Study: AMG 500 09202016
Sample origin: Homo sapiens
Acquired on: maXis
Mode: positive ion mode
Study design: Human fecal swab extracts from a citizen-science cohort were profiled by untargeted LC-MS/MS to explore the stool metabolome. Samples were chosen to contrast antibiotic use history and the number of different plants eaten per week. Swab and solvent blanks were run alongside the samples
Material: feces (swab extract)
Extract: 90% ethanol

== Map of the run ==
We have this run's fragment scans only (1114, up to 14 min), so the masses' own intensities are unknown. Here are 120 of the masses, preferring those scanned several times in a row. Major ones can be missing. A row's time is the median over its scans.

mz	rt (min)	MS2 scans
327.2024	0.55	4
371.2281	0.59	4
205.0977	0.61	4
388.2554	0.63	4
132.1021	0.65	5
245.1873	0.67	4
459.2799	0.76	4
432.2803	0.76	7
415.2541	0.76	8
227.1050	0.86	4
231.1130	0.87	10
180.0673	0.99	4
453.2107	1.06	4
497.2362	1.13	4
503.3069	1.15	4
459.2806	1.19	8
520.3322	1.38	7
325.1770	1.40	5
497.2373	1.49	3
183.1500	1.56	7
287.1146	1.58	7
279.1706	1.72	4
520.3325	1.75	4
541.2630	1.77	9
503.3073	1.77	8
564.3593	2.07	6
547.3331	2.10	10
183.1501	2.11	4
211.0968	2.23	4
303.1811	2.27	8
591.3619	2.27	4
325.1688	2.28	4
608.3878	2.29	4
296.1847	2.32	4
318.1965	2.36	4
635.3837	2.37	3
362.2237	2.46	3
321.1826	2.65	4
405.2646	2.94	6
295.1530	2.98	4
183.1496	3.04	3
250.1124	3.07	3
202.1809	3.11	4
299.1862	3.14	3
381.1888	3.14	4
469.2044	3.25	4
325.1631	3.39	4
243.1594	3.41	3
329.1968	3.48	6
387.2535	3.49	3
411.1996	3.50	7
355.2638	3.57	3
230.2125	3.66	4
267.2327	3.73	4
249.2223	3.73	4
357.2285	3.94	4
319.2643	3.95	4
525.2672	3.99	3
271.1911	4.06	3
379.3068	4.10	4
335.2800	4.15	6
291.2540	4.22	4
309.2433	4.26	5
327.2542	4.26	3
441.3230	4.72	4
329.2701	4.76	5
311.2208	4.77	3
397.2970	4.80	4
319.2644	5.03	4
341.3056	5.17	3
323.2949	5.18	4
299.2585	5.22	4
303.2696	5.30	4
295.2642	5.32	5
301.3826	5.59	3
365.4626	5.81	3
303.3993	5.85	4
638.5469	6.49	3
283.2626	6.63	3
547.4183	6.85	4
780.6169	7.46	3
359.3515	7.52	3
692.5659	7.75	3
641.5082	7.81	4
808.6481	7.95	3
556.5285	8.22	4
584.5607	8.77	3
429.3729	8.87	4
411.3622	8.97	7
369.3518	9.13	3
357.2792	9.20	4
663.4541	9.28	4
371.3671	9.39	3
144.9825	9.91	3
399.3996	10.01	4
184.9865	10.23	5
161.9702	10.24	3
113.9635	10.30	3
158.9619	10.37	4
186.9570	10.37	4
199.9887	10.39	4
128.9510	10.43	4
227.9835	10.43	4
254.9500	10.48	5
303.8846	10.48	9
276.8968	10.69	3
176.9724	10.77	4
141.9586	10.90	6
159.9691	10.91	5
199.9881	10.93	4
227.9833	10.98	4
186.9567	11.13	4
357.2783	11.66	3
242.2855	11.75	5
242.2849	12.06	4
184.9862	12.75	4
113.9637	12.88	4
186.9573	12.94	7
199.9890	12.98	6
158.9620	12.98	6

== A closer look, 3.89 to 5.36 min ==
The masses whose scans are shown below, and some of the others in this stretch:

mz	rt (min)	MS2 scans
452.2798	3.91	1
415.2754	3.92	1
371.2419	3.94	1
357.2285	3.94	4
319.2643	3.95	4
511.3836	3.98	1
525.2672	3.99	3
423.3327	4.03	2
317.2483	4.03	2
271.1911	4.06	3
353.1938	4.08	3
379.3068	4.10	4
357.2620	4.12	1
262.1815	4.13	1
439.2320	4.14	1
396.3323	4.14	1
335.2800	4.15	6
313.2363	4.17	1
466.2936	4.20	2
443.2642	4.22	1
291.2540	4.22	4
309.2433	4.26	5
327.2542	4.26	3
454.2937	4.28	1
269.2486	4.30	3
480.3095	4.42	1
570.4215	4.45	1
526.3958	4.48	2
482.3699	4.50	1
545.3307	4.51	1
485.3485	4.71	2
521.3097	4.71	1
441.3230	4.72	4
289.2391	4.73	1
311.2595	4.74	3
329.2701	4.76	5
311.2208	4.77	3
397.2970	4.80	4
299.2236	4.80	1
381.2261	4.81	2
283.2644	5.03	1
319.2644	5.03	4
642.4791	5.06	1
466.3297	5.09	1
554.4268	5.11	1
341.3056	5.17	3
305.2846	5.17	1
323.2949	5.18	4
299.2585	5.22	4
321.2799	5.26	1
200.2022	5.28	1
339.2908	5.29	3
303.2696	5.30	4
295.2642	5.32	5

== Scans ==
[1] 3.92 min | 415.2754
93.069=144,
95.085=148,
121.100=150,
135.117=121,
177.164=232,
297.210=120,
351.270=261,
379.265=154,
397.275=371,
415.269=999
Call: Low-mass fragments fit 135.117 C10H15+.

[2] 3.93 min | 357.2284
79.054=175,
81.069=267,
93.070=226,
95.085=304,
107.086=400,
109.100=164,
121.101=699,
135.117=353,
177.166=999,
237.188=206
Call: C19H33O6+; most likely C19H32O6 as [M+H]+. No structure assigned.
Peak assignments:
  135.117 C10H15+
  121.101 C9H13+
  109.100 C8H13+
  107.086 C8H11+
  95.085 C7H11+
  93.070 C7H9+
  81.069 C6H9+
  79.054 C6H7+

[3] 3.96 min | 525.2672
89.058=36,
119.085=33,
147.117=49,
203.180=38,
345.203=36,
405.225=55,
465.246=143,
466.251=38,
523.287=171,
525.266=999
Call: Tentative composition C25H42NaO10+. A better scan would help confirm this.
Peak assignments:
  525.266 precursor
  465.246 C23H38NaO8+ (loss of C2H4O2)
  345.203 C19H30NaO4+
  203.180 C15H23+
  147.117 C11H15+
  119.085 C9H11+
  89.058 C4H9O2+

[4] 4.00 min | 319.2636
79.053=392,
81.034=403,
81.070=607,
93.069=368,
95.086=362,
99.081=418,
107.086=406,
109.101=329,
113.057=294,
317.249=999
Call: Tentative composition C21H35O2+.
Peak assignments:
  109.101 C8H13+
  107.086 C8H11+
  99.081 C6H11O+
  95.086 C7H11+
  93.069 C7H9+
  81.070 C6H9+
  81.034 C5H5O+
  79.053 C6H7+

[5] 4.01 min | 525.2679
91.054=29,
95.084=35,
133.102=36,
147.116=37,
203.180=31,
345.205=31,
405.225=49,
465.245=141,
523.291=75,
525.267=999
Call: Tentative composition C25H42NaO10+. A better scan would help confirm this.
Peak assignments:
  525.267 precursor
  465.245 C23H38NaO8+ (loss of C2H4O2)
  345.205 C19H30NaO4+
  203.180 C15H23+
  147.116 C11H15+
  133.102 C10H13+
  91.054 C7H7+

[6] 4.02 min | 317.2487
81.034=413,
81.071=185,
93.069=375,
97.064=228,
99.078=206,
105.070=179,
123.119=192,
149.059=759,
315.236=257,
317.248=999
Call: Tentative composition C21H33O2+.
Peak assignments:
  317.248 precursor
  149.059 C9H9O2+
  105.070 C8H9+
  97.064 C6H9O+
  93.069 C7H9+
  81.071 C6H9+
  81.034 C5H5O+
Possible structures for C21H32O2 [M+H]+ (probability):
  Ethyltestosterone, CCC1(O)CCC2C3CCC4=CC(=O)CCC4(C)C3CCC21C (10%)
  20-hydroxypregn-4-en-3-one, CC(O)C1CCC2C3CCC4=CC(=O)CCC4(C)C3CCC12C (6%)
  Calusterone, CC1CC2=CC(=O)CCC2(C)C2CCC3(C)C(CCC3(C)O)C12 (5%)
  not listed (79%)

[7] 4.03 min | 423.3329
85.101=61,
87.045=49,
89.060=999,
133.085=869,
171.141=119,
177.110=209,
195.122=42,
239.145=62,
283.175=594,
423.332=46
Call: [M+H]+ of C22H46O7; a weak lead is CCCCCCCCCCOCCOCCOCCOCCOCCOCCO or something close to it.
Peak assignments:
  423.332 precursor
  283.175 C12H27O7+
  195.122 C8H19O5+
  133.085 C6H13O3+
  89.060 C4H9O2+
  87.045 C4H7O2+
  85.101 C6H13+

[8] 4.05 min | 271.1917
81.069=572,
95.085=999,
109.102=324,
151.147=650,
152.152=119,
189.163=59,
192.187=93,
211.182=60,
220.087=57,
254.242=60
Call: C15H27O4+; most likely C15H26O4 as [M+H]+. No structure assigned.
Peak assignments:
  189.163 C14H21+
  151.147 C11H19+
  109.102 C8H13+
  95.085 C7H11+
  81.069 C6H9+

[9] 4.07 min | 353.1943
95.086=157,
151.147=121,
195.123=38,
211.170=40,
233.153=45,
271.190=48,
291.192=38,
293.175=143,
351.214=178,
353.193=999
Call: C17H30NaO6+; most likely C17H30O6 as [M+Na]+. No structure assigned.
Peak assignments:
  353.193 precursor
  293.175 C17H25O4+
  291.192 C16H28NaO3+ (loss of CH2O3)
  211.170 C13H23O2+
  195.123 C8H19O5+
  95.086 C7H11+
Possible structures for C17H30O6 [M+Na]+ (probability):
  (3,7-diacetyloxy-2,8-dimethylnonan-5-yl) acetate, CC(=O)OC(CC(OC(C)=O)C(C)C)CC(OC(C)=O)C(C)C (11%)
  2,2-bis(acetyloxymethyl)nonyl acetate, CCCCCCCC(COC(C)=O)(COC(C)=O)COC(C)=O (11%)
  not listed (78%)

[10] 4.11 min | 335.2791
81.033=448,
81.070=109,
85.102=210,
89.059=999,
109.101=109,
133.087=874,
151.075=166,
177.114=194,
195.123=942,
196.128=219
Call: [M+H]+ of C18H38O5; a weak lead is 2-[2-[2-(2-decoxyethoxy)ethoxy]ethoxy]ethanol, CCCCCCCCCCOCCOCCOCCOCCO or something close to it.
Peak assignments:
  195.123 C8H19O5+
  109.101 C8H13+
  85.102 C6H13+
  81.070 C6H9+
  81.033 C5H5O+

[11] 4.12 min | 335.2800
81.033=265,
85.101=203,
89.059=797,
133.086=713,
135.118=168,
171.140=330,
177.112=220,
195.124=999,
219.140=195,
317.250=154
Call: Tentative composition C18H39O5+.
Peak assignments:
  195.124 C8H19O5+
  135.118 C10H15+
  85.101 C6H13+
  81.033 C5H5O+
Possible structures for C18H38O5 [M+H]+ (probability):
  2-[2-[2-(2-decoxyethoxy)ethoxy]ethoxy]ethanol, CCCCCCCCCCOCCOCCOCCOCCO (39%)
  not listed (61%)

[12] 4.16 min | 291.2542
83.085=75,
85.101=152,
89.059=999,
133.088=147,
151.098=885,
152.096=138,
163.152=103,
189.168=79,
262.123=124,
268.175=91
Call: C16H35O4+; most likely C16H34O4 as [M+H]+. No structure assigned. Likely class: Organooxygen compounds. A better scan would help confirm this.
Peak assignments:
  151.098 C6H15O4+
  85.101 C6H13+
  83.085 C6H11+
Possible structures for C16H34O4 [M+H]+ (probability):
  2-[2-(2-decoxyethoxy)ethoxy]ethanol, CCCCCCCCCCOCCOCCOCCO (44%)
  2-[2-(2-decan-2-yloxyethoxy)ethoxy]ethanol, CCCCCCCCC(C)OCCOCCOCCO (13%)
  2-[2-(2-decan-3-yloxyethoxy)ethoxy]ethanol, CCCCCCCC(CC)OCCOCCOCCO (4%)
  not listed (39%)

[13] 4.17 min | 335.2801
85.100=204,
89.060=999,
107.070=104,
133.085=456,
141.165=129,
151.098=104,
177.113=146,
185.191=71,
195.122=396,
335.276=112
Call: [M+H]+ of C18H38O5; a weak lead is 2-[2-[2-(2-decoxyethoxy)ethoxy]ethoxy]ethanol, CCCCCCCCCCOCCOCCOCCOCCO or something close to it.
Peak assignments:
  335.276 precursor
  195.122 C8H19O5+
  185.191 C12H25O+
  151.098 C6H15O4+
  141.165 C10H21+
  107.070 C4H11O3+
  85.100 C6H13+

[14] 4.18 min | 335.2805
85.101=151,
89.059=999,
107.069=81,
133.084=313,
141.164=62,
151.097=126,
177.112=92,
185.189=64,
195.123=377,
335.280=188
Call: [M+H]+ of C18H38O5; a weak lead is 2-[2-[2-(2-decoxyethoxy)ethoxy]ethoxy]ethanol, CCCCCCCCCCOCCOCCOCCOCCO or something close to it.
Peak assignments:
  335.280 precursor
  195.123 C8H19O5+
  185.189 C12H25O+
  151.097 C6H15O4+
  141.164 C10H21+
  107.069 C4H11O3+
  85.101 C6H13+

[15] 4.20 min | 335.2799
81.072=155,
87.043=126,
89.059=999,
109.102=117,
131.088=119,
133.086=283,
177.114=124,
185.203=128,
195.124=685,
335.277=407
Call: [M+H]+ of C18H38O5; a weak lead is 2-[2-[2-(2-decoxyethoxy)ethoxy]ethoxy]ethanol, CCCCCCCCCCOCCOCCOCCOCCO or something close to it. A better scan would help confirm this.
Peak assignments:
  335.277 precursor
  195.124 C8H19O5+
  109.102 C8H13+
  87.043 C4H7O2+

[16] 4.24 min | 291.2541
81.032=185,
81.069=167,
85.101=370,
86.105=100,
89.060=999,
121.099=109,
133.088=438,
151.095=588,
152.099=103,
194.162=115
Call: C16H35O4+; most likely C16H34O4 as [M+H]+. No structure assigned. A better scan would help confirm this.
Peak assignments:
  151.095 C6H15O4+
  85.101 C6H13+
  81.069 C6H9+
Possible structures for C16H34O4 [M+H]+ (probability):
  2-[2-(2-decoxyethoxy)ethoxy]ethanol, CCCCCCCCCCOCCOCCOCCO (31%)
  2-[2-[2-(3-methylnonoxy)ethoxy]ethoxy]ethanol, CCCCCCC(C)CCOCCOCCOCCO (3%)
  not listed (66%)

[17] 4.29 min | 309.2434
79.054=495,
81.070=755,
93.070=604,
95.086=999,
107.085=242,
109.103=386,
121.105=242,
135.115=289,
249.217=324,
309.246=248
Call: Composition C19H33O3+; not identified further. A better scan would help confirm this.
Peak assignments:
  309.246 precursor
  107.085 C8H11+
  95.086 C7H11+
  93.070 C7H9+
  81.070 C6H9+
  79.054 C6H7+

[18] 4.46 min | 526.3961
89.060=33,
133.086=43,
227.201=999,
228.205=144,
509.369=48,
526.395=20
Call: Likely CCCCCCCCCCCC(=O)OCCOCCOCCOCCOCCOCCOCCO or a close isomer (C26H52O9, [M+NH4]+).
Peak assignments:
  526.395 precursor
  509.369 C26H53O9+ (loss of NH3)
  227.201 C14H27O2+
  133.086 C6H13O3+

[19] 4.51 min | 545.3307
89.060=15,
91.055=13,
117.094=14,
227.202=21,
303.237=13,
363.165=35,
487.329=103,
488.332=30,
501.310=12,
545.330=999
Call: Low-mass fragments fit 91.055 C7H7+, 89.060 C4H9O2+.

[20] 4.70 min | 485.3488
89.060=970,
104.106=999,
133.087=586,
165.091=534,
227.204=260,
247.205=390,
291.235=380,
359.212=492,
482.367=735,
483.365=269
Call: C27H49O7+; most likely C27H48O7 as [M+H]+. No structure assigned.

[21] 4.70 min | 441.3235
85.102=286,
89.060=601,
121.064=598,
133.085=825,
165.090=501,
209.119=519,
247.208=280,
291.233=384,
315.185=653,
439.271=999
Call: Tentative composition C25H45O6+.
Peak assignments:
  291.233 C19H31O2+
  165.090 C10H13O2+
  121.064 C8H9O+
  85.102 C6H13+

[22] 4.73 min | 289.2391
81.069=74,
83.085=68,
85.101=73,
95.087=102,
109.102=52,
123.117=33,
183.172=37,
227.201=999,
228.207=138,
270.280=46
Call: Likely Diethylene glycol monolaurate, CCCCCCCCCCCC(=O)OCCOCCO or a close isomer (C16H32O4, [M+H]+).
Peak assignments:
  227.201 C14H27O2+ (loss of C2H6O2)
  109.102 C8H13+
  95.087 C7H11+
  85.101 C6H13+
  83.085 C6H11+
  81.069 C6H9+

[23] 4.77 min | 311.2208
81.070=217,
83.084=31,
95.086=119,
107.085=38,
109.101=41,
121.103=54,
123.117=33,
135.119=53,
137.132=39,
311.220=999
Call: Appears at about the same time as scan 22, and together they fit one molecule, C16H32O4, as [M+H]+ there and [M+Na]+ here. [M+Na]+ of C16H32O4; a weak lead is Diethylene glycol monolaurate, CCCCCCCCCCCC(=O)OCCOCCO or something close to it. Likely class: Fatty Acyls. Another ion of the same compound would help confirm this.
Peak assignments:
  311.220 precursor
  123.117 C9H15+
  109.101 C8H13+
  107.085 C8H11+
  95.086 C7H11+
  81.070 C6H9+

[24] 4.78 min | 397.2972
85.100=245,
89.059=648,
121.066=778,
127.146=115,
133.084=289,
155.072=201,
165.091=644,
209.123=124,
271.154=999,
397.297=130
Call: C23H41O5+; most likely C23H40O5 as [M+H]+. No structure assigned.
Peak assignments:
  397.297 precursor
  271.154 C14H23O5+
  165.091 C10H13O2+
  155.072 C8H11O3+
  121.066 C8H9O+
  85.100 C6H13+
Possible structures for C23H40O5 [M+H]+ (probability):
  CCCCCCC(C)(C)c1ccc(OCCOCCOCCOCCO)cc1 (25%)
  nonoxynol 4, CCCCCCCCCc1ccc(OCCOCCOCCOCCO)cc1 (19%)
  not listed (56%)

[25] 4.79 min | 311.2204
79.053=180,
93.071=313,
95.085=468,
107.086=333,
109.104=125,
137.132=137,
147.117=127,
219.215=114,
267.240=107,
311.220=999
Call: Elutes with scan 22, and the two masses fit one molecule, C16H32O4, as [M+H]+ there and [M+Na]+ here. Going by this scan only: Low-mass fragments fit 147.117 C11H15+, 107.086 C8H11+, 93.071 C7H9+.

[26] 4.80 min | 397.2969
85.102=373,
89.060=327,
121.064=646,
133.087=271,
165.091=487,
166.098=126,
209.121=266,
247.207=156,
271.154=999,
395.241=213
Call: C23H41O5+; most likely C23H40O5 as [M+H]+. No structure assigned.
Peak assignments:
  271.154 C14H23O5+
  247.207 C17H27O+
  165.091 C10H13O2+
  121.064 C8H9O+
  85.102 C6H13+
Possible structures for C23H40O5 [M+H]+ (probability):
  CCCCCCC(C)(C)c1ccc(OCCOCCOCCOCCO)cc1 (25%)
  nonoxynol 4, CCCCCCCCCc1ccc(OCCOCCOCCOCCO)cc1 (19%)
  not listed (56%)

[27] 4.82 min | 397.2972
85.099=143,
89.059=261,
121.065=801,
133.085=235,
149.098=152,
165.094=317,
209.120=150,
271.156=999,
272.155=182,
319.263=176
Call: C23H41O5+; most likely C23H40O5 as [M+H]+. No structure assigned. A better scan would help confirm this.
Peak assignments:
  319.263 C21H35O2+ (loss of C2H6O3)
  271.156 C14H23O5+
  149.098 C10H13O+
  121.065 C8H9O+
Possible structures for C23H40O5 [M+H]+ (probability):
  nonoxynol 4, CCCCCCCCCc1ccc(OCCOCCOCCOCCO)cc1 (27%)
  CC(C)CCCCCCc1ccc(OCCOCCOCCOCCO)cc1 (8%)
  2-[2-[2-(2-nonoxyethoxy)ethoxy]ethoxy]ethoxybenzene, CCCCCCCCCOCCOCCOCCOCCOc1ccccc1 (8%)
  CCCC(C)(CC(C)C)c1ccc(OCCOCCOCCOCCO)cc1 (3%)
  CCCCCCC(C)(C)c1ccc(OCCOCCOCCOCCO)cc1 (3%)
  not listed (51%)

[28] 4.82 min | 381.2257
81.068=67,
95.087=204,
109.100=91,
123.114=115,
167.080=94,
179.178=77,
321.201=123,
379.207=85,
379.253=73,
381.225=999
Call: Tentative composition C19H34NaO6+. A better scan would help confirm this.

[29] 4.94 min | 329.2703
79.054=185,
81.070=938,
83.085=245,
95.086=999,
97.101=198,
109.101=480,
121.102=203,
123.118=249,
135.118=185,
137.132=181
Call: [M+H]+ of C19H36O4; a weak lead is Avocadene 1-acetate, C=CCCCCCCCCCCCC(O)CC(O)COC(C)=O or something close to it.
Peak assignments:
  137.132 C10H17+
  135.118 C10H15+
  123.118 C9H15+
  121.102 C9H13+
  109.101 C8H13+
  97.101 C7H13+
  95.086 C7H11+
  83.085 C6H11+
  81.070 C6H9+
  79.054 C6H7+

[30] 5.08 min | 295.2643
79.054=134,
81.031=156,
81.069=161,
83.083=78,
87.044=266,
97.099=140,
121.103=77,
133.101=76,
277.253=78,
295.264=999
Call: Tentative composition C19H35O2+.

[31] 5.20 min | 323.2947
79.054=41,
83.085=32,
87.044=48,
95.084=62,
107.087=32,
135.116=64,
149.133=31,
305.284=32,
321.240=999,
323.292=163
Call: Composition C21H39O2+; not identified further. A better scan would help confirm this. Much of the strong signal is not assigned to this ion.

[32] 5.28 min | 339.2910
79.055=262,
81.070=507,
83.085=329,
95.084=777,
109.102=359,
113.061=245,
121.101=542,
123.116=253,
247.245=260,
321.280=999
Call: [M+H]+ of C21H38O3; a weak lead is 1,2-dihydroxyhenicosa-12,15-dien-4-one, CCCCCC=CCC=CCCCCCCCC(=O)CC(O)CO or something close to it.
Peak assignments:
  321.280 C21H37O2+ (loss of H2O)
  123.116 C9H15+
  121.101 C9H13+
  113.061 C6H9O2+
  109.102 C8H13+
  95.084 C7H11+
  83.085 C6H11+
  81.070 C6H9+
  79.055 C6H7+

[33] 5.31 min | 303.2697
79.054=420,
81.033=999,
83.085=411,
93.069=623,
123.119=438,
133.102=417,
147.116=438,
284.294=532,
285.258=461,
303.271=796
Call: Appears at about the same time as scan 32, and together they fit one molecule, C21H38O3, as [M+H]+ there and [M+H-2H2O]+ here. So this ion is probably C21H35O+.
Peak assignments:
  303.271 precursor
  285.258 C21H33+ (loss of H2O)
  147.116 C11H15+
  133.102 C10H13+
  93.069 C7H9+
  83.085 C6H11+
  81.033 C5H5O+
  79.054 C6H7+
Possible structures for C21H34O [M+H]+ (probability):
  CCCCC=CCC1CC1CC#CC=CC(O)CCCCC (7%)
  CCCCC=CCC1CC1CC=CC#CC(O)CCCCC (6%)
  not listed (87%)

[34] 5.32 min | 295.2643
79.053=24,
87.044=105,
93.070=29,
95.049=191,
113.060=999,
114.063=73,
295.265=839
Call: C19H35O2+; most likely C19H34O2 as [M+H]+. No structure assigned.
Peak assignments:
  295.265 precursor
  113.060 C6H9O2+
  95.049 C6H7O+
  87.044 C4H7O2+
Possible structures for C19H34O2 [M+H]+ (probability):
  tridecyl (2E,4E)-hexa-2,4-dienoate, CC=CC=CC(=O)OCCCCCCCCCCCCC (14%)
  not listed (86%)

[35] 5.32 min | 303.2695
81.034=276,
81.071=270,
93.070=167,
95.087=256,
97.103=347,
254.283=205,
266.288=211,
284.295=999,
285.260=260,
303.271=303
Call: Appears at about the same time as scan 32, and together they fit one molecule, C21H38O3, as [M+H]+ there and [M+H-2H2O]+ here. So this ion is probably C21H35O+.

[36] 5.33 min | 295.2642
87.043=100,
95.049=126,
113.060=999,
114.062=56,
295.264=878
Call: C19H35O2+; most likely C19H34O2 as [M+H]+. No structure assigned.
Peak assignments:
  295.264 precursor
  113.060 C6H9O2+
  95.049 C6H7O+
  87.043 C4H7O2+
Possible structures for C19H34O2 [M+H]+ (probability):
  tridecyl (2E,4E)-hexa-2,4-dienoate, CC=CC=CC(=O)OCCCCCCCCCCCCC (14%)
  not listed (86%)

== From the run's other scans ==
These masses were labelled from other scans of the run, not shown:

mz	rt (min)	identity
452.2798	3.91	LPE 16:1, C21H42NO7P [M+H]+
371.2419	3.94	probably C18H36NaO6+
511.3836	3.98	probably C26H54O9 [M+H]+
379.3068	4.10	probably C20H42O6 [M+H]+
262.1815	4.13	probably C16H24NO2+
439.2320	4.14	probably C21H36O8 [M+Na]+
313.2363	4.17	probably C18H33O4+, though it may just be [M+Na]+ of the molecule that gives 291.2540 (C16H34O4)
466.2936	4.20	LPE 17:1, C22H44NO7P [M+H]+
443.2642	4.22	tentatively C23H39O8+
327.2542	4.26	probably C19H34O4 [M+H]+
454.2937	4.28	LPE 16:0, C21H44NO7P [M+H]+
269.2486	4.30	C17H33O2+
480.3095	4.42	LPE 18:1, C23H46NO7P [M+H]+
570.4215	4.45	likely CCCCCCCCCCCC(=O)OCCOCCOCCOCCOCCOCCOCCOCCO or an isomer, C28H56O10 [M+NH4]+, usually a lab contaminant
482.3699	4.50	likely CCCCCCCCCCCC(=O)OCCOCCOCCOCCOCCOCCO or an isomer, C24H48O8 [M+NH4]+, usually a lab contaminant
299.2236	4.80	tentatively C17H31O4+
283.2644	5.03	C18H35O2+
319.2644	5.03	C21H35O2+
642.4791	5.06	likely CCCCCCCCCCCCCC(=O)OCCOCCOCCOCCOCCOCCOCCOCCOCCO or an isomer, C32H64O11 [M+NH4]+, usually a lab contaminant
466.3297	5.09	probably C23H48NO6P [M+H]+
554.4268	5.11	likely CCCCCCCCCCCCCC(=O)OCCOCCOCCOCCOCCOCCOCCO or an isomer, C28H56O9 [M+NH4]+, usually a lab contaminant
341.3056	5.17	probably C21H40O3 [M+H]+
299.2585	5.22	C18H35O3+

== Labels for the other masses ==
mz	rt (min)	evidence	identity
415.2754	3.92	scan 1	no label
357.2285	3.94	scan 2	probably C19H32O6 [M+H]+
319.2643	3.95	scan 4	tentatively C21H35O2+
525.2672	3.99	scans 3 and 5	tentatively C25H42NaO10+
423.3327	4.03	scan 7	tentatively CCCCCCCCCCOCCOCCOCCOCCOCCOCCO or an isomer, C22H46O7 [M+H]+, usually a lab contaminant
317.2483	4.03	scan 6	tentatively C21H33O2+
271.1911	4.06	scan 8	probably C15H26O4 [M+H]+
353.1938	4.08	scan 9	probably C17H30O6 [M+Na]+
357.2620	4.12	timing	probably [M+Na]+ of the molecule that gives 335.2800 (C18H38O5), usually a lab contaminant
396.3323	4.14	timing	probably [M+NH4]+ of the molecule that gives 379.3068 (C20H42O6)
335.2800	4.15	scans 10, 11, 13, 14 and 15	tentatively 2-[2-[2-(2-decoxyethoxy)ethoxy]ethoxy]ethanol or an isomer, C18H38O5 [M+H]+, usually a lab contaminant
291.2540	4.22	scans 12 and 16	probably C16H34O4 [M+H]+
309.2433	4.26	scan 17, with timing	probably [M+H-H2O]+ of the molecule that gives 327.2542 (C19H34O4)
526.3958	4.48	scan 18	likely CCCCCCCCCCCC(=O)OCCOCCOCCOCCOCCOCCOCCO or an isomer, C26H52O9 [M+NH4]+, usually a lab contaminant
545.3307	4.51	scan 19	no label
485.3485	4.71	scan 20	probably C27H48O7 [M+H]+
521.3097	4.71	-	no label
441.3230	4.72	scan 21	tentatively C25H45O6+
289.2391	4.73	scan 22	likely Diethylene glycol monolaurate or an isomer, C16H32O4 [M+H]+, usually a lab contaminant
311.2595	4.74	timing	probably [M+H-H2O]+ of the molecule that gives 329.2701 (tentatively Avocadene 1-acetate or an isomer)
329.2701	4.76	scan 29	tentatively Avocadene 1-acetate or an isomer, C19H36O4 [M+H]+
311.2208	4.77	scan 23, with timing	probably [M+Na]+ of the molecule that gives 289.2391 (likely Diethylene glycol monolaurate or an isomer), usually a lab contaminant
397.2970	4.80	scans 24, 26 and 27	probably C23H40O5 [M+H]+
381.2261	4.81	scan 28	tentatively C19H34NaO6+
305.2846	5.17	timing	probably [M+H-2H2O]+ of the molecule that gives 341.3056 (C21H40O3)
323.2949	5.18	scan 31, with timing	probably [M+H-H2O]+ of the molecule that gives 341.3056 (C21H40O3)
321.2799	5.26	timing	probably [M+H-H2O]+ of the molecule that gives 339.2908 (tentatively 1,2-dihydroxyhenicosa-12,15-dien-4-one or an isomer)
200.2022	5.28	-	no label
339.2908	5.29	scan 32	tentatively 1,2-dihydroxyhenicosa-12,15-dien-4-one or an isomer, C21H38O3 [M+H]+
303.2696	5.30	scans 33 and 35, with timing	probably [M+H-2H2O]+ of the molecule that gives 339.2908 (tentatively 1,2-dihydroxyhenicosa-12,15-dien-4-one or an isomer)
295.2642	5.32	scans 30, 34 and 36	probably C19H34O2 [M+H]+

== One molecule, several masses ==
- At 4.10 min, 2 masses probably come from one molecule, C20H42O6: 379.3068 [M+H]+ and 396.3323 [M+NH4]+.
- At 4.15 min, 2 masses probably come from one molecule, tentatively 2-[2-[2-(2-decoxyethoxy)ethoxy]ethoxy]ethanol or an isomer (C18H38O5), usually a lab contaminant: 335.2800 [M+H]+ and 357.2620 [M+Na]+.
- At 4.26 min, 2 masses probably come from one molecule, C19H34O4: 327.2542 [M+H]+ and 309.2433 [M+H-H2O]+.
- At 4.73 min, 2 masses probably come from one molecule, likely Diethylene glycol monolaurate or an isomer (C16H32O4), usually a lab contaminant: 289.2391 [M+H]+ and 311.2208 [M+Na]+.
- At 4.76 min, 2 masses probably come from one molecule, tentatively Avocadene 1-acetate or an isomer (C19H36O4): 329.2701 [M+H]+ and 311.2595 [M+H-H2O]+.
- At 5.17 min, 3 masses probably come from one molecule, C21H40O3: 341.3056 [M+H]+, 323.2949 [M+H-H2O]+ and 305.2846 [M+H-2H2O]+.
- At 5.29 min, 3 masses probably come from one molecule, tentatively 1,2-dihydroxyhenicosa-12,15-dien-4-one or an isomer (C21H38O3): 339.2908 [M+H]+, 321.2799 [M+H-H2O]+ and 303.2696 [M+H-2H2O]+.